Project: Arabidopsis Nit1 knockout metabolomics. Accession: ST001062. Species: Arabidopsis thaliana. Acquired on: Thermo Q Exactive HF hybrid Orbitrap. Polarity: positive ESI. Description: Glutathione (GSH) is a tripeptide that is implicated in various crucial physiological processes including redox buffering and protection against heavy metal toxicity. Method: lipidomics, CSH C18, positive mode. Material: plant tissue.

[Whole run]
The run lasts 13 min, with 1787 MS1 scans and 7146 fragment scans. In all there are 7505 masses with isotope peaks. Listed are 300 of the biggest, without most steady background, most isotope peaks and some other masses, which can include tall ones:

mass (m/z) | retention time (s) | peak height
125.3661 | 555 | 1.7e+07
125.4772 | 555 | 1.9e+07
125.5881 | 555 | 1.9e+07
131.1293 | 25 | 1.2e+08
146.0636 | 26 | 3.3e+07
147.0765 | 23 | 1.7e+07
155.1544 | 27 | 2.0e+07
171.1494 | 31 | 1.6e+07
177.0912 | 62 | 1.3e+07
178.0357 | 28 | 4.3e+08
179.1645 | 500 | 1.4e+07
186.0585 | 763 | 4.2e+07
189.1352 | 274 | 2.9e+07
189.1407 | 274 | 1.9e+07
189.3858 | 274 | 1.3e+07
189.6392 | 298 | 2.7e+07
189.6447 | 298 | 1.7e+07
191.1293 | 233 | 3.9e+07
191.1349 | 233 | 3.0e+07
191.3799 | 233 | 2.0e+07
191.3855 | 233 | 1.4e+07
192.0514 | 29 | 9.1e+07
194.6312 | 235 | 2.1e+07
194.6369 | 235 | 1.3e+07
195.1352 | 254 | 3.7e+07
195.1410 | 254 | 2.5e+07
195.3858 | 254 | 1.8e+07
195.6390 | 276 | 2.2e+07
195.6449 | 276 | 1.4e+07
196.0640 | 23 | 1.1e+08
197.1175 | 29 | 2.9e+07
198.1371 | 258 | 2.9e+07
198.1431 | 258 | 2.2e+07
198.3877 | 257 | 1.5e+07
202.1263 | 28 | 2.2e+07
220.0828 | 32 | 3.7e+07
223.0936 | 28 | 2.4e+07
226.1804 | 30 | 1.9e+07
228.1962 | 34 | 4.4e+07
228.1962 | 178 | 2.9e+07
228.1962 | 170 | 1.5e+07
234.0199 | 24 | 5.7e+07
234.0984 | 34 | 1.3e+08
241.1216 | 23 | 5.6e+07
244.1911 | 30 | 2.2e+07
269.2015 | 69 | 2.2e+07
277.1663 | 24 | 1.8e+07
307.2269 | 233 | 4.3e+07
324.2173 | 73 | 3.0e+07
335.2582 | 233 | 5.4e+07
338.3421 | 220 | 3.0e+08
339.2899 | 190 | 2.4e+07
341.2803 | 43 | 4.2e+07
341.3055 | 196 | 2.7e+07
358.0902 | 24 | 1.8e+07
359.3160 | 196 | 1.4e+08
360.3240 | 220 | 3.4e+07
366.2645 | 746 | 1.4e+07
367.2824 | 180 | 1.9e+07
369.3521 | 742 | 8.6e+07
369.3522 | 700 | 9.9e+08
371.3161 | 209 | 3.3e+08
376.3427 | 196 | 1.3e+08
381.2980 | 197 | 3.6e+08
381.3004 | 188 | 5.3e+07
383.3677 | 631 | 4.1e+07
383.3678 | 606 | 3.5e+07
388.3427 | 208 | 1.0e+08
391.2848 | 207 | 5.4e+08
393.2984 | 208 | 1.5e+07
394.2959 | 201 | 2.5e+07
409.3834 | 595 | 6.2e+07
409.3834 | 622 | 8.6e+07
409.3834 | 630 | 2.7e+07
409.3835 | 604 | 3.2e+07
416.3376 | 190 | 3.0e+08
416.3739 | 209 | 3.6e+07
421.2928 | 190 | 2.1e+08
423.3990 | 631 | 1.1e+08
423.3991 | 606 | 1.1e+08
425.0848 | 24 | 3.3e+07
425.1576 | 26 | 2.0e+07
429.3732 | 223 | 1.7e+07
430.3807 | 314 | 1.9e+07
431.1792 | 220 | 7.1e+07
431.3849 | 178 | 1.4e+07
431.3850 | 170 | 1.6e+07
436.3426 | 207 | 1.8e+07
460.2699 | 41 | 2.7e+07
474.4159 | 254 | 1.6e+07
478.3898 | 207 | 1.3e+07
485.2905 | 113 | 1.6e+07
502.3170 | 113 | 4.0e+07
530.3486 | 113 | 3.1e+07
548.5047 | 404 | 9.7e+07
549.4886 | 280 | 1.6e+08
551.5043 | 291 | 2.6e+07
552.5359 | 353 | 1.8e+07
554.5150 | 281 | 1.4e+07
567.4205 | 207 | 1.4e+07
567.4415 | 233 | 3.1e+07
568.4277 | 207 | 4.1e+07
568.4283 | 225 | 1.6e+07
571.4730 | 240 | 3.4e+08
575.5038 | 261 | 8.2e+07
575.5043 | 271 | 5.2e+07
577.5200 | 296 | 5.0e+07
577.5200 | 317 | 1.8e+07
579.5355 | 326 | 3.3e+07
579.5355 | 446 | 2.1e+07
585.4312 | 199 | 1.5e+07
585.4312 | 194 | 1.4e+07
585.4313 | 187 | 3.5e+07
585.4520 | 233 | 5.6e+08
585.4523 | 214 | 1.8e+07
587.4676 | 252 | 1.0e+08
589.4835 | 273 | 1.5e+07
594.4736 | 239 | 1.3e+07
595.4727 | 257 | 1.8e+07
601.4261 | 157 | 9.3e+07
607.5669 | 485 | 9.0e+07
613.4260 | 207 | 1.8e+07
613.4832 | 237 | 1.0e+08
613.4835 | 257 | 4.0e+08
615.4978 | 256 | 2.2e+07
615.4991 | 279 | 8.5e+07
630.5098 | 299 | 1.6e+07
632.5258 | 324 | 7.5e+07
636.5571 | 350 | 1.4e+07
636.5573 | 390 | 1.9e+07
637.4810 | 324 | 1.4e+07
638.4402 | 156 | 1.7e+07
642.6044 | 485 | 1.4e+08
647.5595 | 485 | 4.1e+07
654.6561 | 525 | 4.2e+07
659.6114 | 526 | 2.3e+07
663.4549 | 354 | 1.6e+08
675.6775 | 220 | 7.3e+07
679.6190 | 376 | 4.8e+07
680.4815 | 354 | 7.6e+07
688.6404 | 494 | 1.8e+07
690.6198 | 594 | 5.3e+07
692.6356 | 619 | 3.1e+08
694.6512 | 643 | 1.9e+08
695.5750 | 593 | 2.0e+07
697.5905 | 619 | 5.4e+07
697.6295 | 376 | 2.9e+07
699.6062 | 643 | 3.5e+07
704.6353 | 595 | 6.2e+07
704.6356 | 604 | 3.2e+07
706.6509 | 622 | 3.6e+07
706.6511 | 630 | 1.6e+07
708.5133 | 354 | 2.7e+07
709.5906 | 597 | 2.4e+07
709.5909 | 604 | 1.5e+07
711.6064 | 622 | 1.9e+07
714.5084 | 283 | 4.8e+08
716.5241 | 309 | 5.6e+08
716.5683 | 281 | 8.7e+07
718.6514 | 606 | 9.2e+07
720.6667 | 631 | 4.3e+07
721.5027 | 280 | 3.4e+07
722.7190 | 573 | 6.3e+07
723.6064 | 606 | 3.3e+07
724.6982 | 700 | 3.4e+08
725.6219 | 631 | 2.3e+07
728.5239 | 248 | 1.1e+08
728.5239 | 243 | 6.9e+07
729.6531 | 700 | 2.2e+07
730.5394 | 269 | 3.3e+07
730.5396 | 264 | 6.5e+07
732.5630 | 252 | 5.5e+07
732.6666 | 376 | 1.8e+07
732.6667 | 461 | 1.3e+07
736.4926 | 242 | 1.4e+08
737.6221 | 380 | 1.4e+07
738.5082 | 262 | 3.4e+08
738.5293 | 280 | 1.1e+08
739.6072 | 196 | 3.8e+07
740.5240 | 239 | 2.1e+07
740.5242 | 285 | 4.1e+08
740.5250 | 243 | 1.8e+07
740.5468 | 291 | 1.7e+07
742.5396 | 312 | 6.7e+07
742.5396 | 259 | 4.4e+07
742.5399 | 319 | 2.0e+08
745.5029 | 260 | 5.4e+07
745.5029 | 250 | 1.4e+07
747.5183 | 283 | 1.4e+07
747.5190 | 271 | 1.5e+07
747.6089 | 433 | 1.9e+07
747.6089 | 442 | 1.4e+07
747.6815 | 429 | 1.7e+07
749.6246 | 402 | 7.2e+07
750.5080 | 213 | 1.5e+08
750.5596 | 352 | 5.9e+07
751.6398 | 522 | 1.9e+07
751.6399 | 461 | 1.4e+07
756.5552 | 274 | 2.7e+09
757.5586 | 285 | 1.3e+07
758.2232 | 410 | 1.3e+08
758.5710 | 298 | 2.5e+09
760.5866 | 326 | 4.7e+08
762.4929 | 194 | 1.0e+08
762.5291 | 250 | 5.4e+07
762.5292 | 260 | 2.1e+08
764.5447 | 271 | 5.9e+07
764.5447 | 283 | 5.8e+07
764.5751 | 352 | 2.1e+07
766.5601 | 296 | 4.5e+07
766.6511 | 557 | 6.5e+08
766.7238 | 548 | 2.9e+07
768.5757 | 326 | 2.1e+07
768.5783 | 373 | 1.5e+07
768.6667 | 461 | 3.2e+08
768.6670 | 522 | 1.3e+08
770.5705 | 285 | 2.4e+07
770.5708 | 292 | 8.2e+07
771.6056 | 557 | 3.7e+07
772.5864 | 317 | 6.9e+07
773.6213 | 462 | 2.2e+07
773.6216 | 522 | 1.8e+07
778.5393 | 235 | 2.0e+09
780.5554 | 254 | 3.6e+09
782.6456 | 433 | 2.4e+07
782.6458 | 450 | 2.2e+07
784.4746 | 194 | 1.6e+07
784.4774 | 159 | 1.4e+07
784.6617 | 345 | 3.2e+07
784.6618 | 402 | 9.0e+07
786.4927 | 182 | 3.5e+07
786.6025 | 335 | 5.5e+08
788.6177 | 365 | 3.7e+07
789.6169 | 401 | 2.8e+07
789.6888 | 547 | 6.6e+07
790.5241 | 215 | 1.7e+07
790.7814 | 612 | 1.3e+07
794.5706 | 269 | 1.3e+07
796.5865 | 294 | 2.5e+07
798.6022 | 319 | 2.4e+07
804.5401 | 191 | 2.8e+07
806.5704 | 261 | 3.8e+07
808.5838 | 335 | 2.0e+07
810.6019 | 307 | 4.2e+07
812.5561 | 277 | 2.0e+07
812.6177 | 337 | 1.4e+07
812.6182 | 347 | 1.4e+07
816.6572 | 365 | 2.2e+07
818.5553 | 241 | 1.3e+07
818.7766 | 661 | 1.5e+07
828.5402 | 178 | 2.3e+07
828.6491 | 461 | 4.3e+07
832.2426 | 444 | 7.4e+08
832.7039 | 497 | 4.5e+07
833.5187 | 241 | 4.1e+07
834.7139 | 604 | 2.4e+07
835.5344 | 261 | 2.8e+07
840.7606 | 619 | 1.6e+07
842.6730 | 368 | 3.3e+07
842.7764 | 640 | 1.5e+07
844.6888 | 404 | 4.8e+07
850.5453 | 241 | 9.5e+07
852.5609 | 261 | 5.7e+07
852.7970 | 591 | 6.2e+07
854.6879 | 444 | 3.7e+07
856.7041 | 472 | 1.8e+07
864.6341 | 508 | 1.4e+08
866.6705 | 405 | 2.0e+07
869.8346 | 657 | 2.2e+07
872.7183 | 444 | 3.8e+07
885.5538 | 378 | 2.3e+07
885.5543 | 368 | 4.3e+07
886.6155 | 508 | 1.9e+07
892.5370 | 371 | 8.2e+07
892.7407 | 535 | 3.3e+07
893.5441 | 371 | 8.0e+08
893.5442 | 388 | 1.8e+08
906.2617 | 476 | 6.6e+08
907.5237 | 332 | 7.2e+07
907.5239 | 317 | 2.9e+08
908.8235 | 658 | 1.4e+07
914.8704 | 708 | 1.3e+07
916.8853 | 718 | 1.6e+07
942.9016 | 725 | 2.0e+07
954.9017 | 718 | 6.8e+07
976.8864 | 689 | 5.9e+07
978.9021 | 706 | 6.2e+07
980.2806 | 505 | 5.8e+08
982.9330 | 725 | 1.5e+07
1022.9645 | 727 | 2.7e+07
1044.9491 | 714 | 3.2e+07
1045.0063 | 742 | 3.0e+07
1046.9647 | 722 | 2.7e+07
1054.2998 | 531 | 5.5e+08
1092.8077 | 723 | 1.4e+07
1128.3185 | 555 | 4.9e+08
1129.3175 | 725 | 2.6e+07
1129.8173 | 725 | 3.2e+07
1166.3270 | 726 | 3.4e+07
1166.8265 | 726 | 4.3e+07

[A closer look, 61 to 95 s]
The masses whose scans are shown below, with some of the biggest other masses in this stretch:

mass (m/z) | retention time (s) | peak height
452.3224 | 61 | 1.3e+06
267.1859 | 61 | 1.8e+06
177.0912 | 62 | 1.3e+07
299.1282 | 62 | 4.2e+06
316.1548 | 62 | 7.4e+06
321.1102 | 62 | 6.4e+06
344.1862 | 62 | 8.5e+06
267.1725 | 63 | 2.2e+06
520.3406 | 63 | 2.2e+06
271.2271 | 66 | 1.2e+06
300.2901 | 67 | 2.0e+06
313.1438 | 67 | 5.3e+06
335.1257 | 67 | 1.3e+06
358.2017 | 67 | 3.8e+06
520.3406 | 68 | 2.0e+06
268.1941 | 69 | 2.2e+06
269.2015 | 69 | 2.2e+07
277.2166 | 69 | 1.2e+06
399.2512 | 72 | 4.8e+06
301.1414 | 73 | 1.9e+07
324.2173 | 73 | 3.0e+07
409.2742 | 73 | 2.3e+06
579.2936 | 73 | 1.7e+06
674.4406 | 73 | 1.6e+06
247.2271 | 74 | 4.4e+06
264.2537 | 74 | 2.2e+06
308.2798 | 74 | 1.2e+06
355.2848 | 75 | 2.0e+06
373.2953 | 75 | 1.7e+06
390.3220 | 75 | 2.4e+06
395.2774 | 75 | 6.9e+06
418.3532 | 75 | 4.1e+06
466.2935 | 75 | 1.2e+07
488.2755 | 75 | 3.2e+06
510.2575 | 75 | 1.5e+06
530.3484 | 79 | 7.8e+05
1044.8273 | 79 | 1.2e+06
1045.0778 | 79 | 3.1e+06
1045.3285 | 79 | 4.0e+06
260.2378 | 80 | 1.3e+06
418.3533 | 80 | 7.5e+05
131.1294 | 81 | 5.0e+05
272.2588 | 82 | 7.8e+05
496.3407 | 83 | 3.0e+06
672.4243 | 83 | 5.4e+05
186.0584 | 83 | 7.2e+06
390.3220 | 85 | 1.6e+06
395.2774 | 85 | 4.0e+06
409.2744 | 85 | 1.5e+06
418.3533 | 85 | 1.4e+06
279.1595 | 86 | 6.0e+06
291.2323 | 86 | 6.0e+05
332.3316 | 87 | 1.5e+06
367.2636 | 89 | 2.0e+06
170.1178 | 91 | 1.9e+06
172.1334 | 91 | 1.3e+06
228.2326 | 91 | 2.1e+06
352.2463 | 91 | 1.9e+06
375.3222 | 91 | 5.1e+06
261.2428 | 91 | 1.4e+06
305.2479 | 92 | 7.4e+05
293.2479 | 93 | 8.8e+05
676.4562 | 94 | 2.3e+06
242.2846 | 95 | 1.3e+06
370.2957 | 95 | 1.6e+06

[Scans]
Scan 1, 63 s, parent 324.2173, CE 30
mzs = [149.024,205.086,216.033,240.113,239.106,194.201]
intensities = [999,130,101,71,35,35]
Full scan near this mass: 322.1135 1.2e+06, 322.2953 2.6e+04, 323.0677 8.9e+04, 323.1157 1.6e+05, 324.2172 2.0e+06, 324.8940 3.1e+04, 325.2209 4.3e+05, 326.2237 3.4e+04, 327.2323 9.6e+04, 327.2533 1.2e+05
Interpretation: Likely formula C18H26O4 ([M+NH4]+, ion C18H30NO4+). Likely class: Benzene and substituted derivatives.
Assigned peaks:
- 149.024 = C8H5O3+
Structure candidates for C18H26O4 [M+NH4]+, most likely first:
- 10% 1-O-butyl 2-O-hexyl benzene-1,2-dicarboxylate, CCCCCCOC(=O)c1ccccc1C(=O)OCCCC
- 90% none of these

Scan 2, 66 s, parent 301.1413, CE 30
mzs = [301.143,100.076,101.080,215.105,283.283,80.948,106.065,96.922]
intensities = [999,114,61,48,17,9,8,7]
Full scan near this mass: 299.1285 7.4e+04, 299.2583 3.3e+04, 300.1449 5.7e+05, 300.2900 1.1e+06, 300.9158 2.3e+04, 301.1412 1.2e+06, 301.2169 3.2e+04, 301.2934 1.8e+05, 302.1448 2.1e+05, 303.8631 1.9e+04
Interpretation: Ion formula probably C16H22NaO4+. A better scan would help confirm this.

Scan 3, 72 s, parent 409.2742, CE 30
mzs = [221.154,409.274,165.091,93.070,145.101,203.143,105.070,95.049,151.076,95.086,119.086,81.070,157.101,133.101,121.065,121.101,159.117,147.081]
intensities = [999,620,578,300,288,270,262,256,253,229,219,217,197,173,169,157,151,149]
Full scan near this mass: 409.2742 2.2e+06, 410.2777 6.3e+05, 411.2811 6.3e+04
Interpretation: Composition C27H37O3+; not identified further. Likely class: Prenol lipids.
Assigned peaks:
- 409.274 = C27H37O3+ (precursor)
- 221.154 = C14H21O2+ (C13H16O lost)
- 203.143 = C14H19O+
- 165.091 = C10H13O2+
- 159.117 = C12H15+
- 157.101 = C12H13+
- 151.076 = C9H11O2+
- 147.081 = C10H11O+
- 145.101 = C11H13+
- 133.101 = C10H13+
- 121.065 = C8H9O+
- 119.086 = C9H11+
- 105.070 = C8H9+
- 95.086 = C7H11+
- 95.049 = C6H7O+
- 93.070 = C7H9+
- 81.070 = C6H9+

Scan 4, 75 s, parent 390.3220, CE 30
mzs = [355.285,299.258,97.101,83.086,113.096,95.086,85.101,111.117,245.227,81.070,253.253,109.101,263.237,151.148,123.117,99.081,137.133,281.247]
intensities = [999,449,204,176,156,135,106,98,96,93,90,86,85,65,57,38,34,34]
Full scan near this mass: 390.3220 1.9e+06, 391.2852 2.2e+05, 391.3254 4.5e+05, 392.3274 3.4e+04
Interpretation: Probably MG 18:1;O, C21H40O5, as [M+NH4]+.
Assigned peaks:
- 355.285 = C21H39O4+ (H2O + NH3 lost)
- 299.258 = C18H35O3+ (C3H9NO2 lost)
- 263.237 = C18H31O+
- 253.253 = C17H33O+ (C4H11NO4 lost)
- 245.227 = C18H29+
- 151.148 = C11H19+
- 123.117 = C9H15+
- 113.096 = C7H13O+
- 111.117 = C8H15+
- 109.101 = C8H13+
- 97.101 = C7H13+
- 95.086 = C7H11+
- 85.101 = C6H13+
- 83.086 = C6H11+
- 81.070 = C6H9+

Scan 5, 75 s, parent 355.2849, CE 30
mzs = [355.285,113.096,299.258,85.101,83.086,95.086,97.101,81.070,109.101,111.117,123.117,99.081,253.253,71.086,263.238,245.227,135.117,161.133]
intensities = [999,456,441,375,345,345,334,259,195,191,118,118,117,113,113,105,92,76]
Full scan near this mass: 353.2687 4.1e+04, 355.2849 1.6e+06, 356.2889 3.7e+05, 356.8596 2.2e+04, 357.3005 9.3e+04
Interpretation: Appears at about the same time as scan 4, and the two masses fit one molecule, C21H40O5, as [M+NH4]+ there and [M+H-H2O]+ here. That would make the ion C21H39O4+.
Assigned peaks:
- 355.285 = C21H39O4+ (precursor)
- 263.238 = C18H31O+ (C3H8O3 lost)
- 135.117 = C10H15+
- 123.117 = C9H15+
- 113.096 = C7H13O+
- 111.117 = C8H15+
- 109.101 = C8H13+
- 99.081 = C6H11O+
- 97.101 = C7H13+
- 95.086 = C7H11+
- 85.101 = C6H13+
- 83.086 = C6H11+
- 81.070 = C6H9+
- 71.086 = C5H11+

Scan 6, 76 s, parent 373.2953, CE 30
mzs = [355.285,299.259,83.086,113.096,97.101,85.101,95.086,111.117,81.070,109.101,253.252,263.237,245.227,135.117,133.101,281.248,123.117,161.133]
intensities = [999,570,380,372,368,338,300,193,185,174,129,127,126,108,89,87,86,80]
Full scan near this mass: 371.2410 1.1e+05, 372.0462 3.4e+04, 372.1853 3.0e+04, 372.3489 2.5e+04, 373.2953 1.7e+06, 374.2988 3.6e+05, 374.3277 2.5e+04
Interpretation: Appears at about the same time as scan 4, and the two masses fit one molecule, C21H40O5, as [M+NH4]+ there and [M+H]+ here. That would make the ion C21H41O5+.
Assigned peaks:
- 355.285 = C21H39O4+ (H2O lost)
- 299.259 = C18H35O3+ (C3H6O2 lost)
- 281.248 = C18H33O2+ (C3H8O3 lost)
- 263.237 = C18H31O+
- 253.252 = C17H33O+ (C4H8O4 lost)
- 245.227 = C18H29+
- 161.133 = C12H17+
- 135.117 = C10H15+
- 133.101 = C10H13+
- 123.117 = C9H15+
- 113.096 = C7H13O+
- 111.117 = C8H15+
- 109.101 = C8H13+
- 97.101 = C7H13+
- 95.086 = C7H11+
- 85.101 = C6H13+
- 83.086 = C6H11+
- 81.070 = C6H9+

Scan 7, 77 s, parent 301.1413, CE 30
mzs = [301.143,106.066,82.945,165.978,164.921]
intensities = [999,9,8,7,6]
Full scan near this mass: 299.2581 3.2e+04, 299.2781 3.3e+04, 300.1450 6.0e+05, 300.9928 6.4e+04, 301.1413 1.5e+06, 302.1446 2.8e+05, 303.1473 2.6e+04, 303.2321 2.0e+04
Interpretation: Composition C16H22NaO4+; not identified further. Another ion of the same compound would help confirm this.

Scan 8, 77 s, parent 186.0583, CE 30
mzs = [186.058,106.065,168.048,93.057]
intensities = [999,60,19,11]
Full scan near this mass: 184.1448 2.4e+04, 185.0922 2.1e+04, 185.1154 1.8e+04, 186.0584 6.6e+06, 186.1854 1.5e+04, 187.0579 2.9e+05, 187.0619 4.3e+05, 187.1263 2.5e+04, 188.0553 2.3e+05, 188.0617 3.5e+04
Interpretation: Ion formula probably C8H12NO2S+. This spectrum alone may not be enough to confirm it.
Assigned peaks:
- 186.058 = C8H12NO2S+ (precursor)
- 168.048 = C8H10NOS+ (H2O lost)
- 106.065 = C7H8N+ (CH4O2S lost)
- 93.057 = C6H7N+•

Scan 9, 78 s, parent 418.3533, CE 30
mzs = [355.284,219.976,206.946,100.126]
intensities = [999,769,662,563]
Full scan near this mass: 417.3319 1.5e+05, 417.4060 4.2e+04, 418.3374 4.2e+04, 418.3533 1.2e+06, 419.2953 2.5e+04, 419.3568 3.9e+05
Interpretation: Ion formula probably C23H48NO5+. A better scan would help confirm this. Some main peaks are unassigned, so the spectrum may be mixed.

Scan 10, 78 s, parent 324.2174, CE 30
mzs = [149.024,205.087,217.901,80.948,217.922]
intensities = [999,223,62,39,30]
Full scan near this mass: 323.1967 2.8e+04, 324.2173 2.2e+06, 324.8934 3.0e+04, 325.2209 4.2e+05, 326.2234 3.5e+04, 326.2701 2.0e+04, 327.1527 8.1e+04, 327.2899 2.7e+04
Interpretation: Likely formula C18H26O4 ([M+NH4]+, ion C18H30NO4+). Likely class: Benzene and substituted derivatives.
Assigned peaks:
- 149.024 = C8H5O3+
Structure candidates for C18H26O4 [M+NH4]+, most likely first:
- 12% 1-O-butyl 2-O-hexyl benzene-1,2-dicarboxylate, CCCCCCOC(=O)c1ccccc1C(=O)OCCCC
- 88% none of these

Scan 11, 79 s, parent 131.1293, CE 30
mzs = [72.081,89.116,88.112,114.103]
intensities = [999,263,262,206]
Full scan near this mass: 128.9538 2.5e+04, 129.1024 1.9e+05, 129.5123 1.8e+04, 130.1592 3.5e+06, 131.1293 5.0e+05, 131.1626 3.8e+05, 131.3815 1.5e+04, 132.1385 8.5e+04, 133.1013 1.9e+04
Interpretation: Likely Agmatine, N=C(N)NCCCCN (C5H14N4, [M+H]+). Likely class: Organonitrogen compounds.
Assigned peaks:
- 114.103 = C5H12N3+ (NH3 lost)
- 72.081 = C4H10N+ (piece *CCCCN)
Structure candidates for C5H14N4 [M+H]+, most likely first:
- 89% Agmatine, N=C(N)NCCCCN
- 11% none of these

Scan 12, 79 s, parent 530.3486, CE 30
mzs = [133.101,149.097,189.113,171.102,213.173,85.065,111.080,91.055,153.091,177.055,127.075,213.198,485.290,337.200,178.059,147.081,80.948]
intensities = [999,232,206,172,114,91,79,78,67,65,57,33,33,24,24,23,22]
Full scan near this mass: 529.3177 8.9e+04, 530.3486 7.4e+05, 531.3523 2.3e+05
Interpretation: Likely formula C31H44O6 ([M+NH4]+, ion C31H48NO6+). Likely class: Benzene and substituted derivatives.
Assigned peaks:
- 189.113 = C9H17O4+
- 177.055 = C10H9O3+
- 171.102 = C9H15O3+
- 153.091 = C9H13O2+
- 149.097 = C10H13O+
- 133.101 = C10H13+
- 127.075 = C7H11O2+
- 111.080 = C7H11O+
- 91.055 = C7H7+
- 85.065 = C5H9O+

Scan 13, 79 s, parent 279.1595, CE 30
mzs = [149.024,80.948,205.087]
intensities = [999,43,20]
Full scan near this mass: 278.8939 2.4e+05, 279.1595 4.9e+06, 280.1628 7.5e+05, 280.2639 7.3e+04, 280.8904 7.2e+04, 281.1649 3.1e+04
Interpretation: [M+H]+ of C16H22O4; a weak lead is Dibutyl phthalate, CCCCOC(=O)c1ccccc1C(=O)OCCCC or something close to it. Likely class: Benzene and substituted derivatives.
Assigned peaks:
- 149.024 = C8H5O3+ (C8H18O lost)
Structure candidates for C16H22O4 [M+H]+, most likely first:
- 41% Dibutyl phthalate, CCCCOC(=O)c1ccccc1C(=O)OCCCC
- 4% Diisobutyl phthalate, CC(C)COC(=O)c1ccccc1C(=O)OCC(C)C
- 4% Octyl hydrogen phthalate, CCCCCCCCOC(=O)c1ccccc1C(=O)O
- 51% none of these

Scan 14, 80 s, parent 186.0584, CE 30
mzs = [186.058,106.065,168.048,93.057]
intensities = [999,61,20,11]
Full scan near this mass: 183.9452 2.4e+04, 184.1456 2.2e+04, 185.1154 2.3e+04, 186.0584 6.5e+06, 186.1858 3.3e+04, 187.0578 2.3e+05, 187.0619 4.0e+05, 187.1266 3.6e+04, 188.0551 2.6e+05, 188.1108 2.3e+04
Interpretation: Ion formula probably C8H12NO2S+. This spectrum alone may not be enough to confirm it.
Assigned peaks:
- 186.058 = C8H12NO2S+ (precursor)
- 168.048 = C8H10NOS+ (H2O lost)
- 106.065 = C7H8N+ (CH4O2S lost)
- 93.057 = C6H7N+•

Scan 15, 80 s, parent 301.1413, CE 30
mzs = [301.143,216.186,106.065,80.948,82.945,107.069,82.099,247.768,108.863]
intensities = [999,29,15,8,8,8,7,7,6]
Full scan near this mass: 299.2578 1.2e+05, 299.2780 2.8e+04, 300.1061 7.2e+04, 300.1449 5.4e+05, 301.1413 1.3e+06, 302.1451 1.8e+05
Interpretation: Composition C16H22NaO4+; not identified further. Another ion of the same compound would help confirm this.

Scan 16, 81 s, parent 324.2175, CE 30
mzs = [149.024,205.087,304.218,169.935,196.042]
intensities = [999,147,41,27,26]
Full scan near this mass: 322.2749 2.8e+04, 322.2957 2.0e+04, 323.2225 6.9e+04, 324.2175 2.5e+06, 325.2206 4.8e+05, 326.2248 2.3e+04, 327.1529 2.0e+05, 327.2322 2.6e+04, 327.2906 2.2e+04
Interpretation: Likely formula C18H26O4 ([M+NH4]+, ion C18H30NO4+). Likely class: Benzene and substituted derivatives.
Assigned peaks:
- 149.024 = C8H5O3+
Structure candidates for C18H26O4 [M+NH4]+, most likely first:
- 13% 1-O-butyl 2-O-hexyl benzene-1,2-dicarboxylate, CCCCCCOC(=O)c1ccccc1C(=O)OCCCC
- 87% none of these

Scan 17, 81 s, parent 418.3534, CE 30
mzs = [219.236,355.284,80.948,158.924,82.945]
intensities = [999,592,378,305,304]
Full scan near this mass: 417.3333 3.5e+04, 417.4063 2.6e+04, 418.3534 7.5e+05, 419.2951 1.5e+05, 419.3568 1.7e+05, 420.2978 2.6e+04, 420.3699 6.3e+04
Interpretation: Ion formula probably C23H48NO5+. A better scan would help confirm this. Some main peaks are unassigned, so the spectrum may be mixed.

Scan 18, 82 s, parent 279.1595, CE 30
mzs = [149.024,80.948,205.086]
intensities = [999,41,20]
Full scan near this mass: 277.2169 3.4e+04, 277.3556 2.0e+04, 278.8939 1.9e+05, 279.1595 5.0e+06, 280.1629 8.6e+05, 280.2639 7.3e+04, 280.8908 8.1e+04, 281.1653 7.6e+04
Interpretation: Likely formula C16H22O4 ([M+H]+, ion C16H23O4+). Likely class: Benzene and substituted derivatives.
Assigned peaks:
- 149.024 = C8H5O3+ (C8H18O lost)
Structure candidates for C16H22O4 [M+H]+, most likely first:
- 41% Dibutyl phthalate, CCCCOC(=O)c1ccccc1C(=O)OCCCC
- 59% none of these

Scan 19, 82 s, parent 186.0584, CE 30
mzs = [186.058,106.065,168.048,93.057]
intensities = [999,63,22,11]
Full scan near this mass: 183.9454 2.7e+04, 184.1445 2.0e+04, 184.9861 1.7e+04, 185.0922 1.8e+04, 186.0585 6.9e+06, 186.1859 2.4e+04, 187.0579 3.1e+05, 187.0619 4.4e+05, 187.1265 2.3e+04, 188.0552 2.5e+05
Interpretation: Ion formula probably C8H12NO2S+. This spectrum alone may not be enough to confirm it.
Assigned peaks:
- 186.058 = C8H12NO2S+ (precursor)
- 168.048 = C8H10NOS+ (H2O lost)
- 106.065 = C7H8N+ (CH4O2S lost)
- 93.057 = C6H7N+•

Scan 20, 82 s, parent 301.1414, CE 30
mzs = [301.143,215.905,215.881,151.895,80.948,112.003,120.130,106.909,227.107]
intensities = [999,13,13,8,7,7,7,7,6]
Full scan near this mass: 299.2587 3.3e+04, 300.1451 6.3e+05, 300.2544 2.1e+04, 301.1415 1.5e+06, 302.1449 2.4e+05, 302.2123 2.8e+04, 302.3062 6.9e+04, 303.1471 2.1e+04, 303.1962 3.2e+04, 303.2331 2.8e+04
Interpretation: Composition C16H22NaO4+; not identified further. Another ion of the same compound would help confirm this.

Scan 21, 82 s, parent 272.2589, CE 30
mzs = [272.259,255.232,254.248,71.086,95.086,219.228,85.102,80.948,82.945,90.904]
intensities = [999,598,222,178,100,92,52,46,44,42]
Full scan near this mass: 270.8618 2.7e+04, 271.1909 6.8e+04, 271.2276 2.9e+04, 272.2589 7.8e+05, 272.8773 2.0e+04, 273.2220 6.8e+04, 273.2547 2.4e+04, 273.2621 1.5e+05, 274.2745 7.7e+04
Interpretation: [M+H]+ of C16H33NO2. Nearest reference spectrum Myristoyl Ethanolamide, C(O)CNC(=O)CCCCCCCCCCCCC; the fit is partial, so an isomer is as likely. The spectrum does not place double bonds or branches. Belongs to Organonitrogen compounds.
Assigned peaks:
- 272.259 = C16H34NO2+ (precursor)
- 255.232 = C16H31O2+ (NH3 lost)
- 254.248 = C16H32NO+ (H2O lost)
- 95.086 = C7H11+
- 85.102 = C6H13+ (C10H21NO2 lost)
- 71.086 = C5H11+

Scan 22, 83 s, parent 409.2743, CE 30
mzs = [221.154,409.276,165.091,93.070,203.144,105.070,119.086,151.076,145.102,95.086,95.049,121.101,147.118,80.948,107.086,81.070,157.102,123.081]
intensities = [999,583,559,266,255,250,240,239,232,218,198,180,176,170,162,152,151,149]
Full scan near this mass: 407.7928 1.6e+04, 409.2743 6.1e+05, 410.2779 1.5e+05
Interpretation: Likely formula C27H36O3 ([M+H]+, ion C27H37O3+).
Assigned peaks:
- 409.276 = C27H37O3+ (precursor)
- 221.154 = C14H21O2+ (C13H16O lost)
- 203.144 = C14H19O+
- 165.091 = C10H13O2+
- 157.102 = C12H13+
- 151.076 = C9H11O2+
- 147.118 = C11H15+
- 145.102 = C11H13+
- 123.081 = C8H11O+
- 119.086 = C9H11+
- 107.086 = C8H11+
- 105.070 = C8H9+
- 95.086 = C7H11+
- 95.049 = C6H7O+
- 93.070 = C7H9+
- 81.070 = C6H9+
Structure candidates for C27H36O3 [M+H]+, most likely first:
- 23% Apo-10'-violaxanthal, CC(C=CC=O)=CC=CC=C(C)C=CC=C(C)C=CC12OC1(C)CC(O)CC2(C)C
- 5% CC(C=CC=O)=CC=CC=C(C)C=CC=C(C)C1C=C2C(C)(C)CC(O)CC2(C)O1 (in silico)
- 3% CC(=O)CCCC(C)(C)C(=O)C=CC(C)=CC=CC(C)=CC=CC=C(C)C=CC=O
- 69% none of these

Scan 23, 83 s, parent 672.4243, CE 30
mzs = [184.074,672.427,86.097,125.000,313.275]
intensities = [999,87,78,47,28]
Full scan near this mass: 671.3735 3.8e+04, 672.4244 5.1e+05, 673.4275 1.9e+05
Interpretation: Composition C35H63NO9P+; not identified further. Likely class: Glycerophospholipids.
Assigned peaks:
- 672.427 = C35H63NO9P+ (precursor)
- 184.074 = C5H15NO4P+
- 125.000 = C2H6O4P+
- 86.097 = C5H12N+

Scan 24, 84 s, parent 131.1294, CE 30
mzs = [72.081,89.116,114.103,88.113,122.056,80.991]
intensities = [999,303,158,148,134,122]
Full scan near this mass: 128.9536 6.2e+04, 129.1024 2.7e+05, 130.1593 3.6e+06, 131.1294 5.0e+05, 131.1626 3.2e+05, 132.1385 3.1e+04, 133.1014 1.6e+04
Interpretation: Likely Agmatine, N=C(N)NCCCCN (C5H14N4, [M+H]+). Likely class: Organonitrogen compounds.
Assigned peaks:
- 114.103 = C5H12N3+ (NH3 lost)
- 72.081 = C4H10N+ (piece *CCCCN)
Structure candidates for C5H14N4 [M+H]+, most likely first:
- 87% Agmatine, N=C(N)NCCCCN
- 13% none of these

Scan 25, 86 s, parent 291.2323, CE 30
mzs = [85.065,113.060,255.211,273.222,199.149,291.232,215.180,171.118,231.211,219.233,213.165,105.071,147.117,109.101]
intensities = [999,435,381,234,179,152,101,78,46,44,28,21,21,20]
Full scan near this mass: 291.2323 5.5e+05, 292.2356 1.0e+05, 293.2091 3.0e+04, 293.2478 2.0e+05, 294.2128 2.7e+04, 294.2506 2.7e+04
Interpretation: Likely formula C19H30O2 ([M+H]+, ion C19H31O2+).
Assigned peaks:
- 291.232 = C19H31O2+ (precursor)
- 273.222 = C19H29O+ (H2O lost)
- 255.211 = C19H27+ (2 H2O lost)
- 231.211 = C17H27+ (C2H4O2 lost)
- 215.180 = C16H23+ (C3H8O2 lost)
- 113.060 = C6H9O2+ (C13H22 lost)
- 85.065 = C5H9O+

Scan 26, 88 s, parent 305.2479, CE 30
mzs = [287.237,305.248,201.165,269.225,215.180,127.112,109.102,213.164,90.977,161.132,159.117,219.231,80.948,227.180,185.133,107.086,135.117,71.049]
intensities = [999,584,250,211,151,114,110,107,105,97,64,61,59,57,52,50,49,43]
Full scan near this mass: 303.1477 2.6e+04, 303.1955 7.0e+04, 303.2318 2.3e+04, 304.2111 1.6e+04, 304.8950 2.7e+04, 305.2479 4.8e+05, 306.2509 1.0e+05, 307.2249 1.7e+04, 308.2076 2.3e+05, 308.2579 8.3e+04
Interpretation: Likely formula C20H32O2 ([M+H]+, ion C20H33O2+).
Assigned peaks:
- 305.248 = C20H33O2+ (precursor)
- 287.237 = C20H31O+ (H2O lost)
- 227.180 = C17H23+
- 215.180 = C16H23+ (C4H10O2 lost)
- 201.165 = C15H21+ (C5H12O2 lost)
- 161.132 = C12H17+ (C8H16O2 lost)
- 159.117 = C12H15+ (C8H18O2 lost)
- 135.117 = C10H15+ (C10H18O2 lost)
- 127.112 = C8H15O+ (C12H18O lost)
- 109.102 = C8H13+ (C12H20O2 lost)
- 107.086 = C8H11+ (C12H22O2 lost)
- 71.049 = C4H7O+

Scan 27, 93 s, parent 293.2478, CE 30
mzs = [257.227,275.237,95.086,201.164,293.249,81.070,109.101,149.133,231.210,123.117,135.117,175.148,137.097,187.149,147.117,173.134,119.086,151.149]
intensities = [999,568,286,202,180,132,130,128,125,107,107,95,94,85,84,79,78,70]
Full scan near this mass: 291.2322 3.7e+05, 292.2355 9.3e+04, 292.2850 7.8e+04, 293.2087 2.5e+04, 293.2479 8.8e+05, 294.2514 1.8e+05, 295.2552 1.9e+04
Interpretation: Likely formula C19H32O2 ([M+H]+, ion C19H33O2+).
Assigned peaks:
- 293.249 = C19H33O2+ (precursor)
- 275.237 = C19H31O+ (H2O lost)
- 257.227 = C19H29+ (2 H2O lost)
- 175.148 = C13H19+ (C6H14O2 lost)
- 151.149 = C11H19+ (C8H14O2 lost)
- 149.133 = C11H17+ (C8H16O2 lost)
- 147.117 = C11H15+ (C8H18O2 lost)
- 137.097 = C9H13O+ (C10H20O lost)
- 135.117 = C10H15+ (C9H18O2 lost)
- 123.117 = C9H15+ (C10H18O2 lost)
- 119.086 = C9H11+ (C10H22O2 lost)
- 109.101 = C8H13+ (C11H20O2 lost)
- 95.086 = C7H11+ (C12H22O2 lost)
- 81.070 = C6H9+

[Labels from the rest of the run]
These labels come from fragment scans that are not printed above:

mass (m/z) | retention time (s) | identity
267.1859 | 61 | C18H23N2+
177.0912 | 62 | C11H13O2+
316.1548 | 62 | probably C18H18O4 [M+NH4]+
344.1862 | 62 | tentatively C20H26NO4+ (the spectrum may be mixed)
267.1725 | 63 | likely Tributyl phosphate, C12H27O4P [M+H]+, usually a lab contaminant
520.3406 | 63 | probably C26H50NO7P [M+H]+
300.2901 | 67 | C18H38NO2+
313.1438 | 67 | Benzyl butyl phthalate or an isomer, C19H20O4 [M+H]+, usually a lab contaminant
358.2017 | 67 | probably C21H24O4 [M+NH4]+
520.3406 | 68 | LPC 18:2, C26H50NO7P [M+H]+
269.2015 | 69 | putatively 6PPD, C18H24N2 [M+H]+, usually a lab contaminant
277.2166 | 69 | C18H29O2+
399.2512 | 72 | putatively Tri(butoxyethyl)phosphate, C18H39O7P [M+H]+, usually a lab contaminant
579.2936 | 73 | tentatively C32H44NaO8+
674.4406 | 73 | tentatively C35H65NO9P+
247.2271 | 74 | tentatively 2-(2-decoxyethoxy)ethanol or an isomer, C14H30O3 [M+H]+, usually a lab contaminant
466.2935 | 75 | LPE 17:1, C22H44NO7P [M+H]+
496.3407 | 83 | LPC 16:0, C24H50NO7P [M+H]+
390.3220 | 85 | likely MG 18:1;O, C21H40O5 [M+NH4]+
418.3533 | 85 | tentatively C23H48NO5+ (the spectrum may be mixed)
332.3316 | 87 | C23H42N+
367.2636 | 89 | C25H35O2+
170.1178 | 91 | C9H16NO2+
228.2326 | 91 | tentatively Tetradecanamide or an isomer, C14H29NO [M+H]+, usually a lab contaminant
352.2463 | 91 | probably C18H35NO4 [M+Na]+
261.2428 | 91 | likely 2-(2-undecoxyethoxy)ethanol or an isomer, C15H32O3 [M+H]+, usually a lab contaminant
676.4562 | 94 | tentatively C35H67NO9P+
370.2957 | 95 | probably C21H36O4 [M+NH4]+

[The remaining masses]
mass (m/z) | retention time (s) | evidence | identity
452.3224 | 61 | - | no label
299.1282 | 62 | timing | probably [M+H]+ of the molecule that gives 316.1548 (C18H18O4)
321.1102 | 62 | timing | probably [M+Na]+ of the molecule that gives 316.1548 (C18H18O4)
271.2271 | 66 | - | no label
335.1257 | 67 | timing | probably [M+Na]+ of the molecule that gives 313.1438 (Benzyl butyl phthalate or an isomer), usually a lab contaminant
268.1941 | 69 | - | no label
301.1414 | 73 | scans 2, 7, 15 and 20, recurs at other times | tentatively C16H22NaO4+ (perhaps background, or a peak's tail)
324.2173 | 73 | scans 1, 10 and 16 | probably C18H26O4 [M+NH4]+
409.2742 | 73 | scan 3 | C27H37O3+
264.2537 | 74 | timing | probably [M+NH4]+ of the molecule that gives 247.2271 (tentatively 2-(2-decoxyethoxy)ethanol or an isomer), usually a lab contaminant
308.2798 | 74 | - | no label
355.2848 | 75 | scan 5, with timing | probably [M+H-H2O]+ of the molecule that gives 390.3220 (likely MG 18:1;O)
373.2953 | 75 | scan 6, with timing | probably [M+H]+ of the molecule that gives 390.3220 (likely MG 18:1;O)
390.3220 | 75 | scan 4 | likely MG 18:1;O, C21H40O5 [M+NH4]+
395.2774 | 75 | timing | probably [M+Na]+ of the molecule that gives 390.3220 (likely MG 18:1;O)
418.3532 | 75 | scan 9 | tentatively C23H48NO5+ (the spectrum may be mixed)
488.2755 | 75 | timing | probably [M+Na]+ of the molecule that gives 466.2935 (LPE 17:1)
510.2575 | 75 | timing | probably [M+2Na-H]+ of the molecule that gives 466.2935 (LPE 17:1)
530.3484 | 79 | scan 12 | probably C31H44O6 [M+NH4]+
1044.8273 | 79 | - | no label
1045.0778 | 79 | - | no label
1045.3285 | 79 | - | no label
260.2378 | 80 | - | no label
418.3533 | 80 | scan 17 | tentatively C23H48NO5+ (the spectrum may be mixed)
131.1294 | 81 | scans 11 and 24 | likely Agmatine, C5H14N4 [M+H]+
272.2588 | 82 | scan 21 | tentatively Myristoyl Ethanolamide or an isomer, C16H33NO2 [M+H]+
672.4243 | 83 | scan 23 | C35H63NO9P+
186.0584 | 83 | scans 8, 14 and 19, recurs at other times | tentatively C8H12NO2S+ (perhaps background, or a peak's tail)
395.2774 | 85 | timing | probably [M+Na]+ of the molecule that gives 390.3220 (likely MG 18:1;O)
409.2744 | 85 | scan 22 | probably C27H36O3 [M+H]+
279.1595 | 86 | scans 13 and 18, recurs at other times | tentatively Dibutyl phthalate or an isomer, C16H22O4 [M+H]+, usually a lab contaminant (perhaps background, or a peak's tail)
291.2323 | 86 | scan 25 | probably C19H30O2 [M+H]+
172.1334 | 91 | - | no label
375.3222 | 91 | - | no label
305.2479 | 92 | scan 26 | probably C20H32O2 [M+H]+
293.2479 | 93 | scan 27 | probably C19H32O2 [M+H]+
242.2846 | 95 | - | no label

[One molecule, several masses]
- At 62 s, 3 masses probably come from one molecule, C18H18O4: 316.1548 [M+NH4]+, 299.1282 [M+H]+ and 321.1102 [M+Na]+.
- At 67 s, 2 masses probably come from one molecule, Benzyl butyl phthalate or an isomer (C19H20O4), usually a lab contaminant: 313.1438 [M+H]+ and 335.1257 [M+Na]+.
- At 74 s, 2 masses probably come from one molecule, tentatively 2-(2-decoxyethoxy)ethanol or an isomer (C14H30O3), usually a lab contaminant: 247.2271 [M+H]+ and 264.2537 [M+NH4]+.
- At 75 s, 4 masses probably come from one molecule, likely MG 18:1;O (C21H40O5): 390.3220 [M+NH4]+, 373.2953 [M+H]+, 395.2774 [M+Na]+ and 355.2848 [M+H-H2O]+.
- At 75 s, 3 masses probably come from one molecule, LPE 17:1 (C22H44NO7P): 466.2935 [M+H]+, 488.2755 [M+Na]+ and 510.2575 [M+2Na-H]+.
- At 85 s, 2 masses probably come from one molecule, likely MG 18:1;O (C21H40O5): 390.3220 [M+NH4]+ and 395.2774 [M+Na]+.